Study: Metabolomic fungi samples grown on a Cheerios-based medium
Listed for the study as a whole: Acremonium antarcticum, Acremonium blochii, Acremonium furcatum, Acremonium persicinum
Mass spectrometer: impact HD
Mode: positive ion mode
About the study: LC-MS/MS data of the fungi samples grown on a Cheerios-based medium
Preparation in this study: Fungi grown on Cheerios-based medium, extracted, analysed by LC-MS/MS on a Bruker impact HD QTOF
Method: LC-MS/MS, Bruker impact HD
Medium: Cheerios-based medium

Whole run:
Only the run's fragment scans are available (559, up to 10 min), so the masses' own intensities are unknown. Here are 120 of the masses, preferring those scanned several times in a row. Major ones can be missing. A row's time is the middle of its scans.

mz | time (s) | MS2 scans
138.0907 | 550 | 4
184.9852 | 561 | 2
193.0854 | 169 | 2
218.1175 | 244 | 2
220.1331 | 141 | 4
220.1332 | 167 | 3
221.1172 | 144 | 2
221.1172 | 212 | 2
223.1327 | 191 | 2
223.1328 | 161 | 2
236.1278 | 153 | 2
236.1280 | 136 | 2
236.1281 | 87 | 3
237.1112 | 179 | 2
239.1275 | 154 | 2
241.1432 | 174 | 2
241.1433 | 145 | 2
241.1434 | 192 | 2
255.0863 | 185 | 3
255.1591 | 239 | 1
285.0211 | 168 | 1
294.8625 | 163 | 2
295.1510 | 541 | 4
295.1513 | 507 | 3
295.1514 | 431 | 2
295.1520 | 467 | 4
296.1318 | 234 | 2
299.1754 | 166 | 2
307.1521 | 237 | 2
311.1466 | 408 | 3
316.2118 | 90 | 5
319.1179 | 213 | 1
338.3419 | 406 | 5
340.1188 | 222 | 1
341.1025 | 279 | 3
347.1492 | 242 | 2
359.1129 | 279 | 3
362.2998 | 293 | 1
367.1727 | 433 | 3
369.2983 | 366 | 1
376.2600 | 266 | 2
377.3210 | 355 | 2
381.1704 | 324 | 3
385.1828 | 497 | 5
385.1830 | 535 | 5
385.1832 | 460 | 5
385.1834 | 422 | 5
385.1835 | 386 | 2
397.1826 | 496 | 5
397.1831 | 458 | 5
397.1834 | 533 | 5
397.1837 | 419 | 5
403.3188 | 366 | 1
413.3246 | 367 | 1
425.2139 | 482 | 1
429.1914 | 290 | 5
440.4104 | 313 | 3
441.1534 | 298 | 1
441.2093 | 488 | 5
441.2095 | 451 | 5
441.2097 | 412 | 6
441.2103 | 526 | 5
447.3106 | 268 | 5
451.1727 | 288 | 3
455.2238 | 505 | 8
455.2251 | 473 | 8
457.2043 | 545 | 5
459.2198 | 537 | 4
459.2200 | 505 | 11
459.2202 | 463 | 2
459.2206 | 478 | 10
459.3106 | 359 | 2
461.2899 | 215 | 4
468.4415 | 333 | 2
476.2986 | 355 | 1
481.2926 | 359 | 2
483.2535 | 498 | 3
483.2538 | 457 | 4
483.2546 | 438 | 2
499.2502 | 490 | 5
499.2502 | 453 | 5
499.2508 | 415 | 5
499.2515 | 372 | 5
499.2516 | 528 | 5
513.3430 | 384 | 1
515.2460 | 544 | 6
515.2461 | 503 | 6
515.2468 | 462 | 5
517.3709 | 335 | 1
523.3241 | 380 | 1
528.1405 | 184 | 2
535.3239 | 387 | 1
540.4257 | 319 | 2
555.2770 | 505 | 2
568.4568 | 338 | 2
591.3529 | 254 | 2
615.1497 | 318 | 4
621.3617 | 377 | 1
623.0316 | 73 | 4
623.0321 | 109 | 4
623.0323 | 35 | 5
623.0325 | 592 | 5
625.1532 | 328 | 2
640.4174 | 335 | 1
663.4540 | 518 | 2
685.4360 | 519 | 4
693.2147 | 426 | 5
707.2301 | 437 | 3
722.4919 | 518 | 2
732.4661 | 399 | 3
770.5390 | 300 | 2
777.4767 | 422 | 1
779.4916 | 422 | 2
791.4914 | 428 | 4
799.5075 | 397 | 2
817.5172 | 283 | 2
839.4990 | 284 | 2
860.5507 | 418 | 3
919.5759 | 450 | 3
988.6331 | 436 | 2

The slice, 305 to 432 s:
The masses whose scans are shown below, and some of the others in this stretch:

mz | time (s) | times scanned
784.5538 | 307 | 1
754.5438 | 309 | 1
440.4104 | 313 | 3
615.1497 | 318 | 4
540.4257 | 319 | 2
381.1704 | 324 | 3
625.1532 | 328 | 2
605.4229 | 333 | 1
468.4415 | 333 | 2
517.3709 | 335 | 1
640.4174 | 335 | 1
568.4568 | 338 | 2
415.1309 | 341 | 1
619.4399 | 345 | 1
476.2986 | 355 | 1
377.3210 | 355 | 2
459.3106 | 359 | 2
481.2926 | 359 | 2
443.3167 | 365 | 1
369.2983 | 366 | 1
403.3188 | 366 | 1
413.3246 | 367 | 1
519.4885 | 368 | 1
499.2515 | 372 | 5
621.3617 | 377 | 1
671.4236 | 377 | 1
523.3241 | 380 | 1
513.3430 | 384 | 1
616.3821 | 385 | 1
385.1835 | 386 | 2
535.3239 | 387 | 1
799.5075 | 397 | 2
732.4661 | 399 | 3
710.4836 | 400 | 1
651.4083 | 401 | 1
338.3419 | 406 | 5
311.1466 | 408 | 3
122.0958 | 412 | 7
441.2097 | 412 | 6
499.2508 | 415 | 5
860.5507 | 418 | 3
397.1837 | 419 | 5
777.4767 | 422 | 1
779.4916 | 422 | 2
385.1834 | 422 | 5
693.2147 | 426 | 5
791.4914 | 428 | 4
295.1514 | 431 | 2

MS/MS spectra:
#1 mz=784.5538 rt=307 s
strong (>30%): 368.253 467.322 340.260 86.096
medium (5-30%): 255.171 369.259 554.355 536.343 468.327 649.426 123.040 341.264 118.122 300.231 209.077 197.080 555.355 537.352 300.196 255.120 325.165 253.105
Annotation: [M+H]+ of C39H73N7O9; a weak lead is CCCCCCCC(=O)NCC(=O)NC(C)C(=O)NC(CC(C)C)C(=O)NC(C)(CC)C(=O)NC(CO)C(=O)NC(C(=O)NC(CO)CC(C)C)C(C)CC or something close to it. Class: Polypeptides.
Peaks:
  m/z 555.355 C30H51O9+
  m/z 554.355 C27H48N5O7+
  m/z 340.260 C18H34N3O3+
  m/z 300.231 C20H30NO+
  m/z 255.171 C13H23N2O3+
  m/z 118.122 C6H16NO+
  m/z 86.096 C5H12N+
Chance of each structure for C39H73N7O9 [M+H]+:
  CCCCCCCC(=O)NCC(=O)NC(C)C(=O)NC(CC(C)C)C(=O)NC(C)(CC)C(=O)NC(CO)C(=O)NC(C(=O)NC(CO)CC(C)C)C(C)CC, p=26%
  something else, p=74%

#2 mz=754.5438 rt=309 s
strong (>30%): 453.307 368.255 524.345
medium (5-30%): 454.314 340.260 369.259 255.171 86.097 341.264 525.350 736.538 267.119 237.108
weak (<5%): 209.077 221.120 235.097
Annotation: [M+H]+ of C38H71N7O8; a weak lead is CCCCCCCC(=O)NCC(=O)NC(C)C(=O)NC(CC(C)C)C(=O)NC(C)(C)C(=O)NC(C)C(=O)NC(C(=O)NC(CO)CC(C)C)C(C)CC or something close to it. Class: Polypeptides.
Peaks:
  m/z 524.345 C26H46N5O6+
  m/z 453.307 C23H41N4O5+
  m/z 340.260 C18H34N3O3+
  m/z 255.171 C13H23N2O3+
  m/z 86.097 C5H12N+
Chance of each structure for C38H71N7O8 [M+H]+:
  CCCCCCCC(=O)NCC(=O)NC(C)C(=O)NC(CC(C)C)C(=O)NC(C)(C)C(=O)NC(C)C(=O)NC(C(=O)NC(CO)CC(C)C)C(C)CC, p=21%
  CCCCCCCC(=O)NCC(=O)NC(C)C(=O)NC(CC(C)C)C(=O)NC(C)(C)C(=O)NC(C)C(=O)NC(CC(C)C)C(=O)NC(CO)CC(C)C, p=6%
  something else, p=73%

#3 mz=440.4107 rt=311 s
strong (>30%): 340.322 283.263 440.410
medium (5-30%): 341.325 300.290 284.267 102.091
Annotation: Ion C27H54NO3+, likely [M+H]+ of C27H53NO3; structure open.
Peaks:
  m/z 440.410 C27H54NO3+ precursor
  m/z 340.322 C21H42NO2+
  m/z 300.290 C18H38NO2+
  m/z 283.263 C18H35O2+
  m/z 102.091 C5H12NO+
Chance of each structure for C27H53NO3 [M+H]+:
  CCCCCCCCCCCCCCCC(=O)OCCN1C(C)(C)CC(O)CC1(C)C (in silico), p=20%
  something else, p=80%

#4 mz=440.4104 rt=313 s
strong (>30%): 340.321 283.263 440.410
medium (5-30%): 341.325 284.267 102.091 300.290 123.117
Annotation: Ion C27H54NO3+, likely [M+H]+ of C27H53NO3; structure open.
Peaks:
  m/z 440.410 C27H54NO3+ precursor
  m/z 340.321 C21H42NO2+
  m/z 300.290 C18H38NO2+
  m/z 283.263 C18H35O2+
  m/z 123.117 C9H15+
  m/z 102.091 C5H12NO+
Chance of each structure for C27H53NO3 [M+H]+:
  CCCCCCCCCCCCCCCC(=O)OCCN1C(C)(C)CC(O)CC1(C)C (in silico), p=21%
  something else, p=79%

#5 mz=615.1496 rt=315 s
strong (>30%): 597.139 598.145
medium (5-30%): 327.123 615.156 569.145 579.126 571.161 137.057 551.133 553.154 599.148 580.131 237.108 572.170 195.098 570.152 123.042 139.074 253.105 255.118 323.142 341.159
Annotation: Ion formula C33H27O12+; adduct and structure open.
Peaks:
  m/z 597.139 C33H25O11+ loss of H2O
  m/z 579.126 C33H23O10+ loss of 2 H2O
  m/z 571.161 C32H27O10+ loss of CO2
  m/z 569.145 C32H25O10+ loss of CH2O2
  m/z 551.133 C32H23O9+ loss of CH2O2 + H2O
  m/z 327.123 C19H19O5+
  m/z 323.142 C24H19O+
  m/z 255.118 C20H15+
  m/z 253.105 C13H17O5+
  m/z 139.074 C8H11O2+

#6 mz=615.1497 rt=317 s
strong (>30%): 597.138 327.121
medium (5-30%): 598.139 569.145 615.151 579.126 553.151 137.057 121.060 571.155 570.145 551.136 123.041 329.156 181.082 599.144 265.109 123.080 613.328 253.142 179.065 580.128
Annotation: Ion formula C33H27O12+; adduct and structure open.
Peaks:
  m/z 615.151 C33H27O12+ precursor
  m/z 597.138 C33H25O11+ loss of H2O
  m/z 579.126 C33H23O10+ loss of 2 H2O
  m/z 571.155 C32H27O10+ loss of CO2
  m/z 569.145 C32H25O10+ loss of CH2O2
  m/z 553.151 C32H25O9+ loss of CH2O3
  m/z 551.136 C32H23O9+ loss of CH2O2 + H2O
  m/z 327.121 C19H19O5+

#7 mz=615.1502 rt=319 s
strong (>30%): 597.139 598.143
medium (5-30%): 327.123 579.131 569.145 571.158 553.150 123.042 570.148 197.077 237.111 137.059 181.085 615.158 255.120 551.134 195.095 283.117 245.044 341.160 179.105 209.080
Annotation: Ion formula C33H27O12+; adduct and structure open.
Peaks:
  m/z 597.139 C33H25O11+ loss of H2O
  m/z 579.131 C33H23O10+ loss of 2 H2O
  m/z 571.158 C32H27O10+ loss of CO2
  m/z 569.145 C32H25O10+ loss of CH2O2
  m/z 553.150 C32H25O9+ loss of CH2O3
  m/z 551.134 C32H23O9+ loss of CH2O2 + H2O
  m/z 327.123 C19H19O5+
  m/z 245.044 C13H9O5+
  m/z 181.085 C10H13O3+
  m/z 179.105 C11H15O2+

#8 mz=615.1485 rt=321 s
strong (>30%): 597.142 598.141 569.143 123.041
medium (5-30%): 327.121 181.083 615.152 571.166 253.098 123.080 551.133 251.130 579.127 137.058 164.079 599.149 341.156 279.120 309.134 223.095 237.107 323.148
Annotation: Ion formula C33H27O12+; adduct and structure open.
Peaks:
  m/z 615.152 C33H27O12+ precursor
  m/z 597.142 C33H25O11+ loss of H2O
  m/z 579.127 C33H23O10+ loss of 2 H2O
  m/z 569.143 C32H25O10+ loss of CH2O2
  m/z 551.133 C32H23O9+ loss of CH2O2 + H2O
  m/z 341.156 C24H21O2+
  m/z 327.121 C19H19O5+
  m/z 223.095 C12H15O4+

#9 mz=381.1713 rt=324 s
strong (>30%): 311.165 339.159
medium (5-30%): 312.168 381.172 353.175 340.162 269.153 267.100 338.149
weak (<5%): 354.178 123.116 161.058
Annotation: Ion C23H25O5+, likely [M+H]+ of C23H24O5; structure open.
Peaks:
  m/z 381.172 C23H25O5+ precursor
  m/z 353.175 C22H25O4+ loss of CO
  m/z 339.159 C21H23O4+ loss of C2H2O
  m/z 311.165 C20H23O3+ loss of C3H2O2
  m/z 269.153 C18H21O2+
  m/z 267.100 C17H15O3+
  m/z 123.116 C9H15+
Chance of each structure for C23H24O5 [M+H]+:
  rotiorin, CCC(C)C=C(C)C=CC1=CC2=CC3=C(C(C)=O)C(=O)OC3(C)C(=O)C2=CO1, p=35%
  CCC(C)C=C(C)C=CC1=CC2=CC(=O)C3(C)OC(=O)C(C(C)=O)=C3C2=CO1, p=20%
  something else, p=45%

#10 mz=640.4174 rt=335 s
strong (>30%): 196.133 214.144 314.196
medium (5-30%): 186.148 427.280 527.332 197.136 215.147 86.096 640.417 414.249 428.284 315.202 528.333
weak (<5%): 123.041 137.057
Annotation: [M+H]+ of Enniatin B (C33H57N3O9); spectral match. CC(C)C1OC(=O)C(C(C)C)N(C)C(=O)C(C(C)C)OC(=O)C(C(C)C)N(C)C(=O)C(C(C)C)OC(=O)C(C(C)C)N(C)C1=O. Class: Organic acids and derivatives > Peptidomimetics.
Peaks:
  m/z 640.417 C33H58N3O9+ precursor
  m/z 427.280 C22H39N2O6+
  m/z 414.249 C21H36NO7+
  m/z 314.196 C16H28NO5+
  m/z 214.144 C11H20NO3+
  m/z 196.133 C11H18NO2+
  m/z 186.148 C10H20NO2+
  m/z 86.096 C5H12N+

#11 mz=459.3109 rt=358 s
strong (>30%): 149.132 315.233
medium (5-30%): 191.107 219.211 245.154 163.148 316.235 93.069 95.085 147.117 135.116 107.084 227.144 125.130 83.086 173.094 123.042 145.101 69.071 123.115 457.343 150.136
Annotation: Ion C28H43O5+, likely [M+H]+ of C28H42O5; structure open. Class: Prenol lipids.
Peaks:
  m/z 315.233 C21H31O2+
  m/z 245.154 C16H21O2+
  m/z 227.144 C16H19O+
  m/z 219.211 C16H27+
  m/z 191.107 C12H15O2+
  m/z 173.094 C12H13O+
  m/z 163.148 C12H19+
  m/z 149.132 C11H17+
  m/z 147.117 C11H15+
  m/z 145.101 C11H13+
  m/z 135.116 C10H15+
  m/z 123.115 C9H15+
  m/z 107.084 C8H11+
  m/z 95.085 C7H11+
  m/z 93.069 C7H9+
  m/z 83.086 C6H11+
  m/z 69.071 C5H9+
Chance of each structure for C28H42O5 [M+H]+:
  Chaxine B, CC(C)C(C)C=CC(C)C1CCC2C(=CC(=O)OC3(C)CCC(O)CC3=O)C(=O)CCC21C, p=41%
  CC(C)C(C)C=CC(C)C1CCC2C(=CC(=O)OC3CCC(C)(O)C(=O)C3)C(=O)CCC21C, p=16%
  something else, p=43%

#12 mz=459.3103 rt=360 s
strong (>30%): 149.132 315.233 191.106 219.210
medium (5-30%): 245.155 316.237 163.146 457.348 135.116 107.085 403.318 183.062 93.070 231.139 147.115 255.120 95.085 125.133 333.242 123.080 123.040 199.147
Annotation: Ion C28H43O5+, likely [M+H]+ of C28H42O5; structure open. Class: Prenol lipids.
Peaks:
  m/z 403.318 C26H43O3+ loss of C2O2
  m/z 333.242 C21H33O3+
  m/z 315.233 C21H31O2+
  m/z 231.139 C15H19O2+
  m/z 219.210 C16H27+
  m/z 199.147 C15H19+
  m/z 191.106 C12H15O2+
  m/z 149.132 C11H17+
  m/z 147.115 C11H15+
  m/z 135.116 C10H15+
  m/z 125.133 C9H17+
  m/z 107.085 C8H11+
  m/z 95.085 C7H11+
  m/z 93.070 C7H9+
Chance of each structure for C28H42O5 [M+H]+:
  Chaxine B, CC(C)C(C)C=CC(C)C1CCC2C(=CC(=O)OC3(C)CCC(O)CC3=O)C(=O)CCC21C, p=41%
  CC(C)C(C)C=CC(C)C1CCC2C(=CC(=O)OC3CCC(C)(O)C(=O)C3)C(=O)CCC21C, p=16%
  something else, p=43%

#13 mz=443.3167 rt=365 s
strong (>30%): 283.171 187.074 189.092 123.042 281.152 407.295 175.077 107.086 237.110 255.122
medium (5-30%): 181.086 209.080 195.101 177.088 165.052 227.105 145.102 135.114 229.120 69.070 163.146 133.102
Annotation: Best ion formula, uncertain: C28H43O4+.
Peaks:
  m/z 407.295 C28H39O2+ loss of 2 H2O
  m/z 283.171 C19H23O2+
  m/z 229.120 C15H17O2+
  m/z 227.105 C15H15O2+
  m/z 195.101 C11H15O3+
  m/z 189.092 C12H13O2+
  m/z 187.074 C12H11O2+
  m/z 181.086 C10H13O3+
  m/z 145.102 C11H13+
  m/z 133.102 C10H13+
  m/z 107.086 C8H11+
  m/z 69.070 C5H9+

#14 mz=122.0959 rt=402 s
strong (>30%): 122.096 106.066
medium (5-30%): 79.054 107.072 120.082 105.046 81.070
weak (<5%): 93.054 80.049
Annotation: Ion C8H12N+, likely [M+H]+ of C8H11N; structure open. Class: Pyridines and derivatives.
Peaks:
  m/z 122.096 C8H12N+ precursor
  m/z 106.066 C7H8N+ loss of CH4
  m/z 81.070 C6H9+ loss of C2H3N
  m/z 80.049 C5H6N+ loss of C3H6
  m/z 79.054 C6H7+ loss of C2H5N
Chance of each structure for C8H11N [M+H]+:
  2,4,6-Trimethylpyridine, Cc1cc(C)nc(C)c1, p=38%
  2,3,6-trimethylpyridine, Cc1ccc(C)c(C)n1, p=4%
  something else, p=58%

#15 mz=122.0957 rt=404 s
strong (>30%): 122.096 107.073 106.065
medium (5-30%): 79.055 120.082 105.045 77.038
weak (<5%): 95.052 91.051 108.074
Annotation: Ion C8H12N+, likely [M+H]+ of C8H11N; structure open.
Peaks:
  m/z 122.096 C8H12N+ precursor
  m/z 106.065 C7H8N+ loss of CH4
  m/z 79.055 C6H7+ loss of C2H5N
  m/z 77.038 C6H5+ loss of C2H7N
Chance of each structure for C8H11N [M+H]+:
  2,4,6-Trimethylpyridine, Cc1cc(C)nc(C)c1, p=21%
  3,5-Xylidine, Cc1cc(C)cc(N)c1, p=4%
  2,3-Xylidine, Cc1cccc(N)c1C, p=3%
  2,4-Dimethylaniline, Cc1ccc(N)c(C)c1, p=3%
  something else, p=69%

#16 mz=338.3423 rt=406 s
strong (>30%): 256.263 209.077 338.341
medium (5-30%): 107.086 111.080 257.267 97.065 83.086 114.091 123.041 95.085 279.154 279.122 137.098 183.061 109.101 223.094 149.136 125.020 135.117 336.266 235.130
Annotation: Ion formula C22H44NO+; adduct and structure open.
Peaks:
  m/z 338.341 C22H44NO+ precursor
  m/z 256.263 C16H34NO+ loss of C6H10
  m/z 135.117 C10H15+
  m/z 114.091 C6H12NO+
  m/z 111.080 C7H11O+
  m/z 109.101 C8H13+
  m/z 107.086 C8H11+
  m/z 97.065 C6H9O+
  m/z 95.085 C7H11+
  m/z 83.086 C6H11+

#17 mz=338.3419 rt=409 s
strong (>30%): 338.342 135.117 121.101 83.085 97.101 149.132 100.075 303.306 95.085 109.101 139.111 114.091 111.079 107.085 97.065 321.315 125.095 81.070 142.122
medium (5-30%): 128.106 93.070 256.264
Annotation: Ion formula C22H44NO+; adduct and structure open. Class: Fatty Acyls.
Peaks:
  m/z 338.342 C22H44NO+ precursor
  m/z 321.315 C22H41O+ loss of NH3
  m/z 303.306 C22H39+ loss of H2O + NH3
  m/z 256.264 C16H34NO+ loss of C6H10
  m/z 149.132 C11H17+
  m/z 142.122 C8H16NO+
  m/z 139.111 C9H15O+
  m/z 135.117 C10H15+
  m/z 128.106 C7H14NO+
  m/z 125.095 C8H13O+
  m/z 121.101 C9H13+
  m/z 114.091 C6H12NO+
  m/z 111.079 C7H11O+
  m/z 109.101 C8H13+
  m/z 107.085 C8H11+
  m/z 100.075 C5H10NO+
  m/z 97.101 C7H13+
  m/z 97.065 C6H9O+
  m/z 95.085 C7H11+
  m/z 93.070 C7H9+
  m/z 83.085 C6H11+
  m/z 81.070 C6H9+

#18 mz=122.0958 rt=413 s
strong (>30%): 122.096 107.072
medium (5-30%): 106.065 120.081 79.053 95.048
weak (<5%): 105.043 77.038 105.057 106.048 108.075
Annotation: Ion C8H12N+, likely [M+H]+ of C8H11N; structure open. Class: Pyridines and derivatives.
Peaks:
  m/z 122.096 C8H12N+ precursor
  m/z 106.065 C7H8N+ loss of CH4
  m/z 79.053 C6H7+ loss of C2H5N
  m/z 77.038 C6H5+ loss of C2H7N
Chance of each structure for C8H11N [M+H]+:
  2,4,6-Trimethylpyridine, Cc1cc(C)nc(C)c1, p=38%
  2,3,6-trimethylpyridine, Cc1ccc(C)c(C)n1, p=4%
  something else, p=58%

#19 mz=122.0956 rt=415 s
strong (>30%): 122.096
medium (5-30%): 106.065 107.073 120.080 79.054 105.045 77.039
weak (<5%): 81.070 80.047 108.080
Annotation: Ion C8H12N+, likely [M+H]+ of C8H11N; structure open.
Peaks:
  m/z 122.096 C8H12N+ precursor
  m/z 108.080 C7H10N+ loss of CH2
  m/z 106.065 C7H8N+ loss of CH4
  m/z 81.070 C6H9+ loss of C2H3N
  m/z 79.054 C6H7+ loss of C2H5N
  m/z 77.039 C6H5+ loss of C2H7N
Chance of each structure for C8H11N [M+H]+:
  2,4,6-Trimethylpyridine, Cc1cc(C)nc(C)c1, p=21%
  3,5-Xylidine, Cc1cc(C)cc(N)c1, p=4%
  2,3-Xylidine, Cc1cccc(N)c1C, p=3%
  2,4-Dimethylaniline, Cc1ccc(N)c(C)c1, p=3%
  something else, p=69%

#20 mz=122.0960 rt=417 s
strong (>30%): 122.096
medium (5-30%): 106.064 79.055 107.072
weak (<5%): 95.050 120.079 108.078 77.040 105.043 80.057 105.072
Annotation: Ion C8H12N+, likely [M+H]+ of C8H11N; structure open.
Peaks:
  m/z 122.096 C8H12N+ precursor
  m/z 106.064 C7H8N+ loss of CH4
  m/z 79.055 C6H7+ loss of C2H5N
  m/z 77.040 C6H5+ loss of C2H7N
Chance of each structure for C8H11N [M+H]+:
  2,4,6-Trimethylpyridine, Cc1cc(C)nc(C)c1, p=38%
  2,3,6-trimethylpyridine, Cc1ccc(C)c(C)n1, p=4%
  something else, p=58%

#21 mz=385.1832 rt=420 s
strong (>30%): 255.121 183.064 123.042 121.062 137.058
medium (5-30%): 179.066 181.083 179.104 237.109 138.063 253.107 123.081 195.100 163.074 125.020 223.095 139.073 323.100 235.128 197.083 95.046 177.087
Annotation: Best ion formula, uncertain: C17H30NaO8+.
Peaks:
  m/z 235.128 C12H20NaO3+
  m/z 223.095 C10H16NaO4+
  m/z 181.083 C8H14NaO3+
  m/z 179.104 C9H16NaO2+
  m/z 179.066 C8H12NaO3+
  m/z 177.087 C9H14NaO2+
  m/z 163.074 C10H11O2+
  m/z 139.073 C6H12NaO2+
  m/z 125.020 C4H6NaO3+
  m/z 121.062 C6H10NaO+
  m/z 95.046 C4H8NaO+

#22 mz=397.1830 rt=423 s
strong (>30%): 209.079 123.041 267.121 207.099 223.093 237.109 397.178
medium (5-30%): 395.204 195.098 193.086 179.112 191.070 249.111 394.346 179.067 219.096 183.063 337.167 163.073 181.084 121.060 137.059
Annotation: Ion C18H30NaO8+, likely [M+Na]+ of C18H30O8; structure open. A better scan would help confirm this.
Peaks:
  m/z 397.178 C18H30NaO8+ precursor
  m/z 249.111 C12H18NaO4+
  m/z 223.093 C10H16NaO4+
  m/z 207.099 C10H16NaO3+
  m/z 195.098 C9H16NaO3+
  m/z 193.086 C11H13O3+
  m/z 191.070 C11H11O3+
  m/z 183.063 C7H12NaO4+
  m/z 179.067 C8H12NaO3+
  m/z 163.073 C8H12NaO2+

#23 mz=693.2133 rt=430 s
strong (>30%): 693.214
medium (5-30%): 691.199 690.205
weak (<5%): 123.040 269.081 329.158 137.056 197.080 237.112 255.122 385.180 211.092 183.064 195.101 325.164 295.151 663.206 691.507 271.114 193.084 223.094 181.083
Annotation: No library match. Ranked ion formulas (unconfirmed): C31H37N2O16+, score 0.12.

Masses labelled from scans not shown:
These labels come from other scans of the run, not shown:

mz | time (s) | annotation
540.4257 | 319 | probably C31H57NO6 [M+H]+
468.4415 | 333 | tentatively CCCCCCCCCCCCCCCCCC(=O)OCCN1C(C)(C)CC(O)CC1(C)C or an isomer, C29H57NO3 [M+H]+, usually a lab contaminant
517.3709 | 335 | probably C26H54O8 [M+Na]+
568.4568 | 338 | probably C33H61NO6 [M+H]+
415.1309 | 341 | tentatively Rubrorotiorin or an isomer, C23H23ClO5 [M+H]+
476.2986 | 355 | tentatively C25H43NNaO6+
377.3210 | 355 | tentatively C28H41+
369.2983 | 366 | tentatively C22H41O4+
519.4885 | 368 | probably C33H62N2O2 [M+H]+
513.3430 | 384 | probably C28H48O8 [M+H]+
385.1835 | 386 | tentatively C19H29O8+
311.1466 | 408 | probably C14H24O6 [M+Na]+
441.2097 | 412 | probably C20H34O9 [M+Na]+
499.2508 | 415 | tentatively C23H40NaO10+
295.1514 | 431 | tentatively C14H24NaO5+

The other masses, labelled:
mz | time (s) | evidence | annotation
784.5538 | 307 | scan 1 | tentatively CCCCCCCC(=O)NCC(=O)NC(C)C(=O)NC(CC(C)C)C(=O)NC(C)(CC)C(=O)NC(CO)C(=O)NC(C(=O)NC(CO)CC(C)C)C(C)CC or an isomer, C39H73N7O9 [M+H]+
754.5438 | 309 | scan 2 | tentatively CCCCCCCC(=O)NCC(=O)NC(C)C(=O)NC(CC(C)C)C(=O)NC(C)(C)C(=O)NC(C)C(=O)NC(C(=O)NC(CO)CC(C)C)C(C)CC or an isomer, C38H71N7O8 [M+H]+
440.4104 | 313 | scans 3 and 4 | probably C27H53NO3 [M+H]+
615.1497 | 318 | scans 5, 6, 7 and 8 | C33H27O12+
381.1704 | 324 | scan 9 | probably C23H24O5 [M+H]+
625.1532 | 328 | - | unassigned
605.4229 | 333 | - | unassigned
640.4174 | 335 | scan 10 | putatively Enniatin B, C33H57N3O9 [M+H]+
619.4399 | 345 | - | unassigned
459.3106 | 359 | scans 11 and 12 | probably C28H42O5 [M+H]+
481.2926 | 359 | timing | probably [M+Na]+ of the molecule that gives 459.3106 (C28H42O5)
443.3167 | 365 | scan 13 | tentatively C28H43O4+
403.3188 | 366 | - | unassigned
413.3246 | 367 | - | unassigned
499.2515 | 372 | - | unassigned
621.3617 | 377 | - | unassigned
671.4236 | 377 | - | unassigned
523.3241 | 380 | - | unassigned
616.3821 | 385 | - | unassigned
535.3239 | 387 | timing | probably [M+Na]+ of the molecule that gives 513.3430 (C28H48O8)
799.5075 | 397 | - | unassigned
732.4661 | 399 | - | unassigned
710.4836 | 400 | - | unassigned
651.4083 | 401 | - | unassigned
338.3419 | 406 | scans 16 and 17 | C22H44NO+
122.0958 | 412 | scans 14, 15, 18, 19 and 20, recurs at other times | probably C8H11N [M+H]+ (perhaps background, or a peak's tail)
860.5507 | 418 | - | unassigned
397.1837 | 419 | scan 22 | probably C18H30O8 [M+Na]+
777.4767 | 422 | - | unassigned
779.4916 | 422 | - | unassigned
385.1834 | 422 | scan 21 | tentatively C17H30NaO8+
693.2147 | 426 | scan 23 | unassigned
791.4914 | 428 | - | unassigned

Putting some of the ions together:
- At 359 s, 2 masses probably come from one molecule, C28H42O5: 459.3106 [M+H]+ and 481.2926 [M+Na]+.
- At 384 s, 2 masses probably come from one molecule, C28H48O8: 513.3430 [M+H]+ and 535.3239 [M+Na]+.